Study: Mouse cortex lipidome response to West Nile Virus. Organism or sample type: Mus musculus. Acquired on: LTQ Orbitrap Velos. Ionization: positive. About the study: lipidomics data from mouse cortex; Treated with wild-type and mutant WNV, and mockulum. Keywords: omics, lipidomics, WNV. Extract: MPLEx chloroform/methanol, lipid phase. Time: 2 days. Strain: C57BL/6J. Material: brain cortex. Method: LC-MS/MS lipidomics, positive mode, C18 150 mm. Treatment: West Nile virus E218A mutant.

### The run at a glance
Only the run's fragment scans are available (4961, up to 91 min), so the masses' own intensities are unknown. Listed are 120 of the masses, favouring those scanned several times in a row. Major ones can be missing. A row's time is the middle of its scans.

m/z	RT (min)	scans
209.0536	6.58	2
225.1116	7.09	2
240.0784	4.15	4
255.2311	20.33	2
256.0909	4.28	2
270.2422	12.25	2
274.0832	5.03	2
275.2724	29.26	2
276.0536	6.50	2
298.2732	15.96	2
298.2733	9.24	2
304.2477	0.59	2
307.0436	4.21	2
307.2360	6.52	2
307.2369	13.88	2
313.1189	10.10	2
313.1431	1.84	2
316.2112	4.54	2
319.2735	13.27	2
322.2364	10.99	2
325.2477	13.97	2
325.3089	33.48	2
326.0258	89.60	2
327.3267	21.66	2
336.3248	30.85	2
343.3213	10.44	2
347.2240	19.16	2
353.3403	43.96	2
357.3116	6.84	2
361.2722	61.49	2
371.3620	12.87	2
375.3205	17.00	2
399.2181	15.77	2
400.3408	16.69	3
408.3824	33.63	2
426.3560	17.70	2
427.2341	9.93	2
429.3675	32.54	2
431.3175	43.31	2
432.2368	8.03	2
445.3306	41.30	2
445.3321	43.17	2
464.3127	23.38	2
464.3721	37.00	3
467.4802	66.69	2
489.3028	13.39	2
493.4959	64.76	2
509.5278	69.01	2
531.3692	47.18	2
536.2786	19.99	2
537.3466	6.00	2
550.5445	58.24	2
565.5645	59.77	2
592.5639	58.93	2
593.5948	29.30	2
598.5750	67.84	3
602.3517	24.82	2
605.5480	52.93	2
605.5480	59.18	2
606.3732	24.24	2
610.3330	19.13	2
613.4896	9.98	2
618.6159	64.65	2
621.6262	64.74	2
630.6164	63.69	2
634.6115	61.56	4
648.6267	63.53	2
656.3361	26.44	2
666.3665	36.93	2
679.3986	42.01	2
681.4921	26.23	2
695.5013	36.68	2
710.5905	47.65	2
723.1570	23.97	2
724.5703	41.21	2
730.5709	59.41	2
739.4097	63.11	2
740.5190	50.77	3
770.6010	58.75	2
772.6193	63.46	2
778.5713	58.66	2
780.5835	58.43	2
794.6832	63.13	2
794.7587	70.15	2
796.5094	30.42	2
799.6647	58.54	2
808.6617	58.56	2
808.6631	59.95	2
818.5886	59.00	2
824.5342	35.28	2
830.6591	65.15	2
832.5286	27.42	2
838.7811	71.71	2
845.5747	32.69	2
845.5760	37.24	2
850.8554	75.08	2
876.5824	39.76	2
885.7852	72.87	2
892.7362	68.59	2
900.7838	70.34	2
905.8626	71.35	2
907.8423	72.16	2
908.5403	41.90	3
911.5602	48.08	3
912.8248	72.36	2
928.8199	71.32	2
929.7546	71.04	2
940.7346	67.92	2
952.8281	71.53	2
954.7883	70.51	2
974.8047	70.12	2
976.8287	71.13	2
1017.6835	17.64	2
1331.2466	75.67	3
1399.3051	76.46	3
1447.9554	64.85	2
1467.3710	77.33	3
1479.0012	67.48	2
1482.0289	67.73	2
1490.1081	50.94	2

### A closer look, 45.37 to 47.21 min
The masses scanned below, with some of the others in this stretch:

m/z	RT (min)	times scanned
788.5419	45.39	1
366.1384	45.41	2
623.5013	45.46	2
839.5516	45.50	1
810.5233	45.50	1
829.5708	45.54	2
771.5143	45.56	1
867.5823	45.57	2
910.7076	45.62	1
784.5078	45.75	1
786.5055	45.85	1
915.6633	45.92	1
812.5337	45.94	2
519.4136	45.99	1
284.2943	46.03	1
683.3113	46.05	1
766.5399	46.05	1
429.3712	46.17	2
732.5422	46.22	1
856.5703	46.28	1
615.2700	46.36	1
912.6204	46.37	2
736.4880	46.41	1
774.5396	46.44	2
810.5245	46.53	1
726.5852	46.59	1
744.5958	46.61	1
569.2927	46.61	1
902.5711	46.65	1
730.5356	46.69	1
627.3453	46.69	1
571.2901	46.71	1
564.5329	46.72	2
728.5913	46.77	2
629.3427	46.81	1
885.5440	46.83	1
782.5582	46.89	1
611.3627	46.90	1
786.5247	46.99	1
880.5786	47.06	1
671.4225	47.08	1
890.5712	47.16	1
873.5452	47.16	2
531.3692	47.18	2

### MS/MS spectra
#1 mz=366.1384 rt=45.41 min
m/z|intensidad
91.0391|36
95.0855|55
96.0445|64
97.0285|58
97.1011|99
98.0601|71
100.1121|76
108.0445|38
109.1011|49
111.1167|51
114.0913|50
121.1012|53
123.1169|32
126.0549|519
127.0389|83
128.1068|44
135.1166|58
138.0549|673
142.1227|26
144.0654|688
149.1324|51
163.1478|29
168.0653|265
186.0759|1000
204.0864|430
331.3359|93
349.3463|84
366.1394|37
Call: [M+H-H2O]+ of C14H25NO11; probably Glycan Lacto-N-biose, CC(=O)NC1C(O)OC(CO)C(O)C1OC1OC(CO)C(O)C(O)C1O or a near isomer.
Ranked candidates for C14H25NO11 [M+H-H2O]+: Glycan Lacto-N-biose, CC(=O)NC1C(O)OC(CO)C(O)C1OC1OC(CO)C(O)C(O)C1O 9% | GlcNAcbeta1-3Galbeta, CC(=O)NC1C(OC2C(O)C(O)OC(CO)C2O)OC(CO)C(O)C1O 8% | beta-GalpNAc-(1->2)-Galp, CC(=O)NC1C(OC2C(O)OC(CO)C(O)C2O)OC(CO)C(O)C1O 4% | beta-GalNAc-(1->4)-Gal, CC(=O)NC1C(OC2C(CO)OC(O)C(O)C2O)OC(CO)C(O)C1O 3% | something else 76%
Peak formulas, by exact mass: 95.0855 C7H11+ | 96.0445 C5H6NO+ | 97.0285 C5H5O2+ | 97.1011 C7H13+ | 98.0601 C5H8NO+ | 100.1121 C6H14N+ | 109.1011 C8H13+ | 111.1167 C8H15+ | 114.0913 C6H12NO+ | 121.1012 C9H13+ | 126.0549 C6H8NO2+ | 127.0389 C6H7O3+ | 128.1068 C7H14NO+ | 135.1166 C10H15+ | 138.0549 C7H8NO2+ | 144.0654 C6H10NO3+ | 149.1324 C11H17+ | 168.0653 C8H10NO3+ | 186.0759 C8H12NO4+ | 204.0864 C8H14NO5+ | 366.1394 precursor

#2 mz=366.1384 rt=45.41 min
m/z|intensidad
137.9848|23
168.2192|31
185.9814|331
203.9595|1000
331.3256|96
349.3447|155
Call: Ion formula C14H24NO10+; adduct and structure open. A better scan would help confirm this. Some main peaks are unassigned, so the spectrum may be mixed.

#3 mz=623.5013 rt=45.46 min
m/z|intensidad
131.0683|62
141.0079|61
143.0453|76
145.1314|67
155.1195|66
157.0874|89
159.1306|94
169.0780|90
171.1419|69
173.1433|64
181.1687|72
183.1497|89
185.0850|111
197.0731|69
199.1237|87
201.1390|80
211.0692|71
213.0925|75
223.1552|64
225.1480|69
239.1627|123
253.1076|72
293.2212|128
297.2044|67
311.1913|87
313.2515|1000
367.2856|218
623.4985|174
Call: C41H67O4+; most likely C41H68O5 as [M+H-H2O]+. No structure assigned. Class: Glycerolipids. A better scan would help confirm this.
Peak formulas, by exact mass: 225.1480 C13H21O3+ | 313.2515 C22H33O+ | 367.2856 C22H39O4+ | 623.4985 precursor

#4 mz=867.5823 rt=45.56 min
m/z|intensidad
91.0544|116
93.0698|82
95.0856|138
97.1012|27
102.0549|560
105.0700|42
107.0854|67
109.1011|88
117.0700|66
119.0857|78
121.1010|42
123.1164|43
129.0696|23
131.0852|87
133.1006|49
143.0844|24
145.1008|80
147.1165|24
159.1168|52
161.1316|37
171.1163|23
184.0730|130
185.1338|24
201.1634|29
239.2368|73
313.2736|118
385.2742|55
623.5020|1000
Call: Probably PS 41:6, C47H80NO10P, as [M+NH4]+.
Peak formulas, by exact mass: 91.0544 C7H7+ | 93.0698 C7H9+ | 95.0856 C7H11+ | 102.0549 C4H8NO2+ | 105.0700 C8H9+ | 107.0854 C8H11+ | 109.1011 C8H13+ | 117.0700 C9H9+ | 119.0857 C9H11+ | 121.1010 C9H13+ | 123.1164 C9H15+ | 131.0852 C10H11+ | 133.1006 C10H13+ | 145.1008 C11H13+ | 159.1168 C12H15+ | 184.0730 C5H15NO4P+ | 239.2368 C16H31O+ | 313.2736 C19H37O3+ | 385.2742 C25H37O3+

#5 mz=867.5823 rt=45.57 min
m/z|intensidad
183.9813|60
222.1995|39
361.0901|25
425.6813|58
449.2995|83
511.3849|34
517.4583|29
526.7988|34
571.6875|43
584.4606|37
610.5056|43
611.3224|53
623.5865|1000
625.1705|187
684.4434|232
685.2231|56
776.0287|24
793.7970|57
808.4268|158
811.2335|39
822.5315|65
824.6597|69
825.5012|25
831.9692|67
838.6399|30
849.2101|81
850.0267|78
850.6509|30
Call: Probably PS 41:6, C47H80NO10P, as [M+NH4]+. A better scan would help confirm this.
Peak formulas, by exact mass: 449.2995 C25H41N2O5+ | 610.5056 C36H68NO6+ | 822.5315 C45H77NO10P+

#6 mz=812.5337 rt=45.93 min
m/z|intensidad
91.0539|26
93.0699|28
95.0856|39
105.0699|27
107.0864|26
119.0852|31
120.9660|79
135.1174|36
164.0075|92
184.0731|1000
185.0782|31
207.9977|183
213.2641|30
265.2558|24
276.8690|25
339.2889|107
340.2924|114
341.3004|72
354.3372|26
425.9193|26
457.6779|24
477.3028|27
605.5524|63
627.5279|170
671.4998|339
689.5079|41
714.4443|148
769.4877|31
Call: A weak lead: PS 38:5, C44H76NO10P, [M+H]+. The selected precursor is its M+2 isotope peak.

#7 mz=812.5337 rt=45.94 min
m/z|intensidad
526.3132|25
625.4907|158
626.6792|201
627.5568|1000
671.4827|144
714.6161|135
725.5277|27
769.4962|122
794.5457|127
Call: Tentative composition C44H77NO10P+. The selected precursor is its M+2 isotope peak.

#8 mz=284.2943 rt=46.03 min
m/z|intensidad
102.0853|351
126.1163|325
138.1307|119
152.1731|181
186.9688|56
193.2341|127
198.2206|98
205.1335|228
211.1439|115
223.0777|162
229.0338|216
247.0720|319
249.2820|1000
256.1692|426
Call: Tentative composition C18H38NO+. Some main peaks are unassigned, so the spectrum may be mixed.

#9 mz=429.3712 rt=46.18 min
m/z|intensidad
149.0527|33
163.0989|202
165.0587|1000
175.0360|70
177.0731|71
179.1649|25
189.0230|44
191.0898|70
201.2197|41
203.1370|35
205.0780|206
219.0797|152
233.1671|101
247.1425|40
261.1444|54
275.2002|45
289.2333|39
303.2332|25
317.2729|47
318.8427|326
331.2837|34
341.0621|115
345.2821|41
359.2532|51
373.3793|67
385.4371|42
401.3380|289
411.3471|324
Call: Ion formula C29H49O2+; adduct and structure open. A better scan would help confirm this. Some main peaks are unassigned, so the spectrum may be mixed.

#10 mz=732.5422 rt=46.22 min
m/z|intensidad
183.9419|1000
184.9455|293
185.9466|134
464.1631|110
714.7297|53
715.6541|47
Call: Tentative composition C40H77NO8P+. The selected precursor is its M+2 isotope peak.

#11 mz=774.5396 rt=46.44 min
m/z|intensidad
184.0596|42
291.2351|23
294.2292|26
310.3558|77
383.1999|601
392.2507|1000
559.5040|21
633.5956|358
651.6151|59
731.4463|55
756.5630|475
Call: Ion formula C45H77NO7P+; adduct and structure open. A better scan would help confirm this.
Peak formulas, by exact mass: 184.0596 C8H10NO4+

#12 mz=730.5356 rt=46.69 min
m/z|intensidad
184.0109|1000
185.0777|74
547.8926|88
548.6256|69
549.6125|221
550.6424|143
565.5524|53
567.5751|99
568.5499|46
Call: Tentative composition C40H77NO8P+. A better scan would help confirm this. Some main peaks are unassigned, so the spectrum may be mixed.

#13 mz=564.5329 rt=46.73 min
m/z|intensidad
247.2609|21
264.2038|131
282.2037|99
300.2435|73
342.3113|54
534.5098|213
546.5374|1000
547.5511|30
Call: Tentative composition C36H70NO3+. A better scan would help confirm this. Some main peaks are unassigned, so the spectrum may be mixed.

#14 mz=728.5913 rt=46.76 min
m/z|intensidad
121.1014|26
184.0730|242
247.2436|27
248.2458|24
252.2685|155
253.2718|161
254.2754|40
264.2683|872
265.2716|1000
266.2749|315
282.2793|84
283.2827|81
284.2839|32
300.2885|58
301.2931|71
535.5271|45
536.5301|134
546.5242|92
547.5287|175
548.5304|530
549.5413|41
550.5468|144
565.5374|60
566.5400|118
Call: Neutral losses: C6H10O5 to 566.5400, C6H12O6 to 548.5304.

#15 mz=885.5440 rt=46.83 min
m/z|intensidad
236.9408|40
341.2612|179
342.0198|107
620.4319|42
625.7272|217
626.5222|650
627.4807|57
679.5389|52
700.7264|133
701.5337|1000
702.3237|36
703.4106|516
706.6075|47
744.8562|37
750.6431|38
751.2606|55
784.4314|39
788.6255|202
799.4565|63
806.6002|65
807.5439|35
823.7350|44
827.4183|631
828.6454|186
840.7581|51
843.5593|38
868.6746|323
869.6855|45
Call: Ion formula C47H82O13P+; adduct and structure open. A better scan would help confirm this.

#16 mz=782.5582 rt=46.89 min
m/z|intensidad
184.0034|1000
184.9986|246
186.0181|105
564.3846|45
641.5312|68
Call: A weak lead: PC 36:5, C44H78NO8P, [M+H]+. The selected precursor is its M+2 isotope peak.

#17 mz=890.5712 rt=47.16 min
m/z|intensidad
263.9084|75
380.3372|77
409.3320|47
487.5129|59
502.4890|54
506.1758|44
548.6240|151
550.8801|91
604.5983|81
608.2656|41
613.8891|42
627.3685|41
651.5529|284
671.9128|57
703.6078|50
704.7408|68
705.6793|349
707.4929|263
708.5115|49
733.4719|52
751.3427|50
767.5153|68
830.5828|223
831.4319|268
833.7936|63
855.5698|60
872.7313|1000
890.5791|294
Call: Tentative composition C46H85NO13P+. Another ion of the same compound would help confirm this. Some main peaks are unassigned, so the spectrum may be mixed.

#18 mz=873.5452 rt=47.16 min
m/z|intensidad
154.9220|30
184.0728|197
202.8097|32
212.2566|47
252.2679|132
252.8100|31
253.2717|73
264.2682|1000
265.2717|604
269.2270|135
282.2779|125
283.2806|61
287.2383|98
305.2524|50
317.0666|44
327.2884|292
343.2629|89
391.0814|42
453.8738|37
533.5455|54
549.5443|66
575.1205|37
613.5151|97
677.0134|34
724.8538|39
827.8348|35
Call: Tentative composition C46H82O13P+. Some main peaks are unassigned, so the spectrum may be mixed.

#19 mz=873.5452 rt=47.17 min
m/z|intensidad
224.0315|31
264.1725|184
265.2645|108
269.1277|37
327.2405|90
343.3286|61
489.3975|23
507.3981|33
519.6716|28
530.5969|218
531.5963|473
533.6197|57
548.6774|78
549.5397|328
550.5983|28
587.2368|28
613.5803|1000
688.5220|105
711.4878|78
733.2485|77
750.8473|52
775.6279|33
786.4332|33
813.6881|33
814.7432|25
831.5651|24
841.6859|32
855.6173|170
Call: Tentative composition C46H82O13P+. A better scan would help confirm this.

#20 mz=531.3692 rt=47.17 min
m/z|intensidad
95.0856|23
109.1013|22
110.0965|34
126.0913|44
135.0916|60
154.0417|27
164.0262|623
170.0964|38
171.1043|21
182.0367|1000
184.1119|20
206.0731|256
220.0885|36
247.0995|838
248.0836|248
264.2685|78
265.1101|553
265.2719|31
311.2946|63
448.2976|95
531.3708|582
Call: Small ions: 135.0916 C8H11N2+. Formula candidates: C32H52ClN2O2+ 0.11.

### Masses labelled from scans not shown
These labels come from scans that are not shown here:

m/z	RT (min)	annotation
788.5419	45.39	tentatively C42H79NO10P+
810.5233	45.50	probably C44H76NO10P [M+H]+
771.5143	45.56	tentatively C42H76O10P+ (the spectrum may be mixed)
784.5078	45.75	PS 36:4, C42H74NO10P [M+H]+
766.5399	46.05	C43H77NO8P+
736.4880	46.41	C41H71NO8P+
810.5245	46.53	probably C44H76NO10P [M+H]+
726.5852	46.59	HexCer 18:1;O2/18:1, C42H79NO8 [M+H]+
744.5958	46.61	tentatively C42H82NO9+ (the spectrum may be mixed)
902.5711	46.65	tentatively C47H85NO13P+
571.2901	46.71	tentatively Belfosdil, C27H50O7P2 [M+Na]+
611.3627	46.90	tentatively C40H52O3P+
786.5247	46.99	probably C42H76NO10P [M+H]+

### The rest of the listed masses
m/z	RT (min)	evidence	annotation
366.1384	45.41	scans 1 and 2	likely Glycan Lacto-N-biose or an isomer, C14H25NO11 [M+H-H2O]+
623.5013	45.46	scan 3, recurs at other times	probably C41H68O5 [M+H-H2O]+ (perhaps background, or a peak's tail)
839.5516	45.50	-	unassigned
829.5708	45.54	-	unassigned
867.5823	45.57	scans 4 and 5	likely PS 41:6, C47H80NO10P [M+NH4]+
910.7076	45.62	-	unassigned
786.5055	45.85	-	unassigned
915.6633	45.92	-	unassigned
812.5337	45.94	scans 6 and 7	perhaps an isotope peak of C44H77NO10P+
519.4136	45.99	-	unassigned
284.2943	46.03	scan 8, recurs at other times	tentatively C18H38NO+ (the spectrum may be mixed) (perhaps background, or a peak's tail)
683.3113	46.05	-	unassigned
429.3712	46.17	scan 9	probably C29H49O2+ (the spectrum may be mixed)
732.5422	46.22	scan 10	perhaps an isotope peak of C40H77NO8P+
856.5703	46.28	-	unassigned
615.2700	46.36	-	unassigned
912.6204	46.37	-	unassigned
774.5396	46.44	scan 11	probably C45H77NO7P+
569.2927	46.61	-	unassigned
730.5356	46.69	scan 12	tentatively C40H77NO8P+ (the spectrum may be mixed)
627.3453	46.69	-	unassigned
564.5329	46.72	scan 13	tentatively C36H70NO3+ (the spectrum may be mixed)
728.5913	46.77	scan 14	unassigned
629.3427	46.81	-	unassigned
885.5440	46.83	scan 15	probably C47H82O13P+
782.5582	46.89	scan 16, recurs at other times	perhaps an isotope peak of C44H79NO8P+ (perhaps background, or a peak's tail)
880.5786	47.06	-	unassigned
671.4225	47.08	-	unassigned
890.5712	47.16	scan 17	tentatively C46H85NO13P+ (the spectrum may be mixed)
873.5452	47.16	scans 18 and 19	tentatively C46H82O13P+ (the spectrum may be mixed)
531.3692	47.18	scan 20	unassigned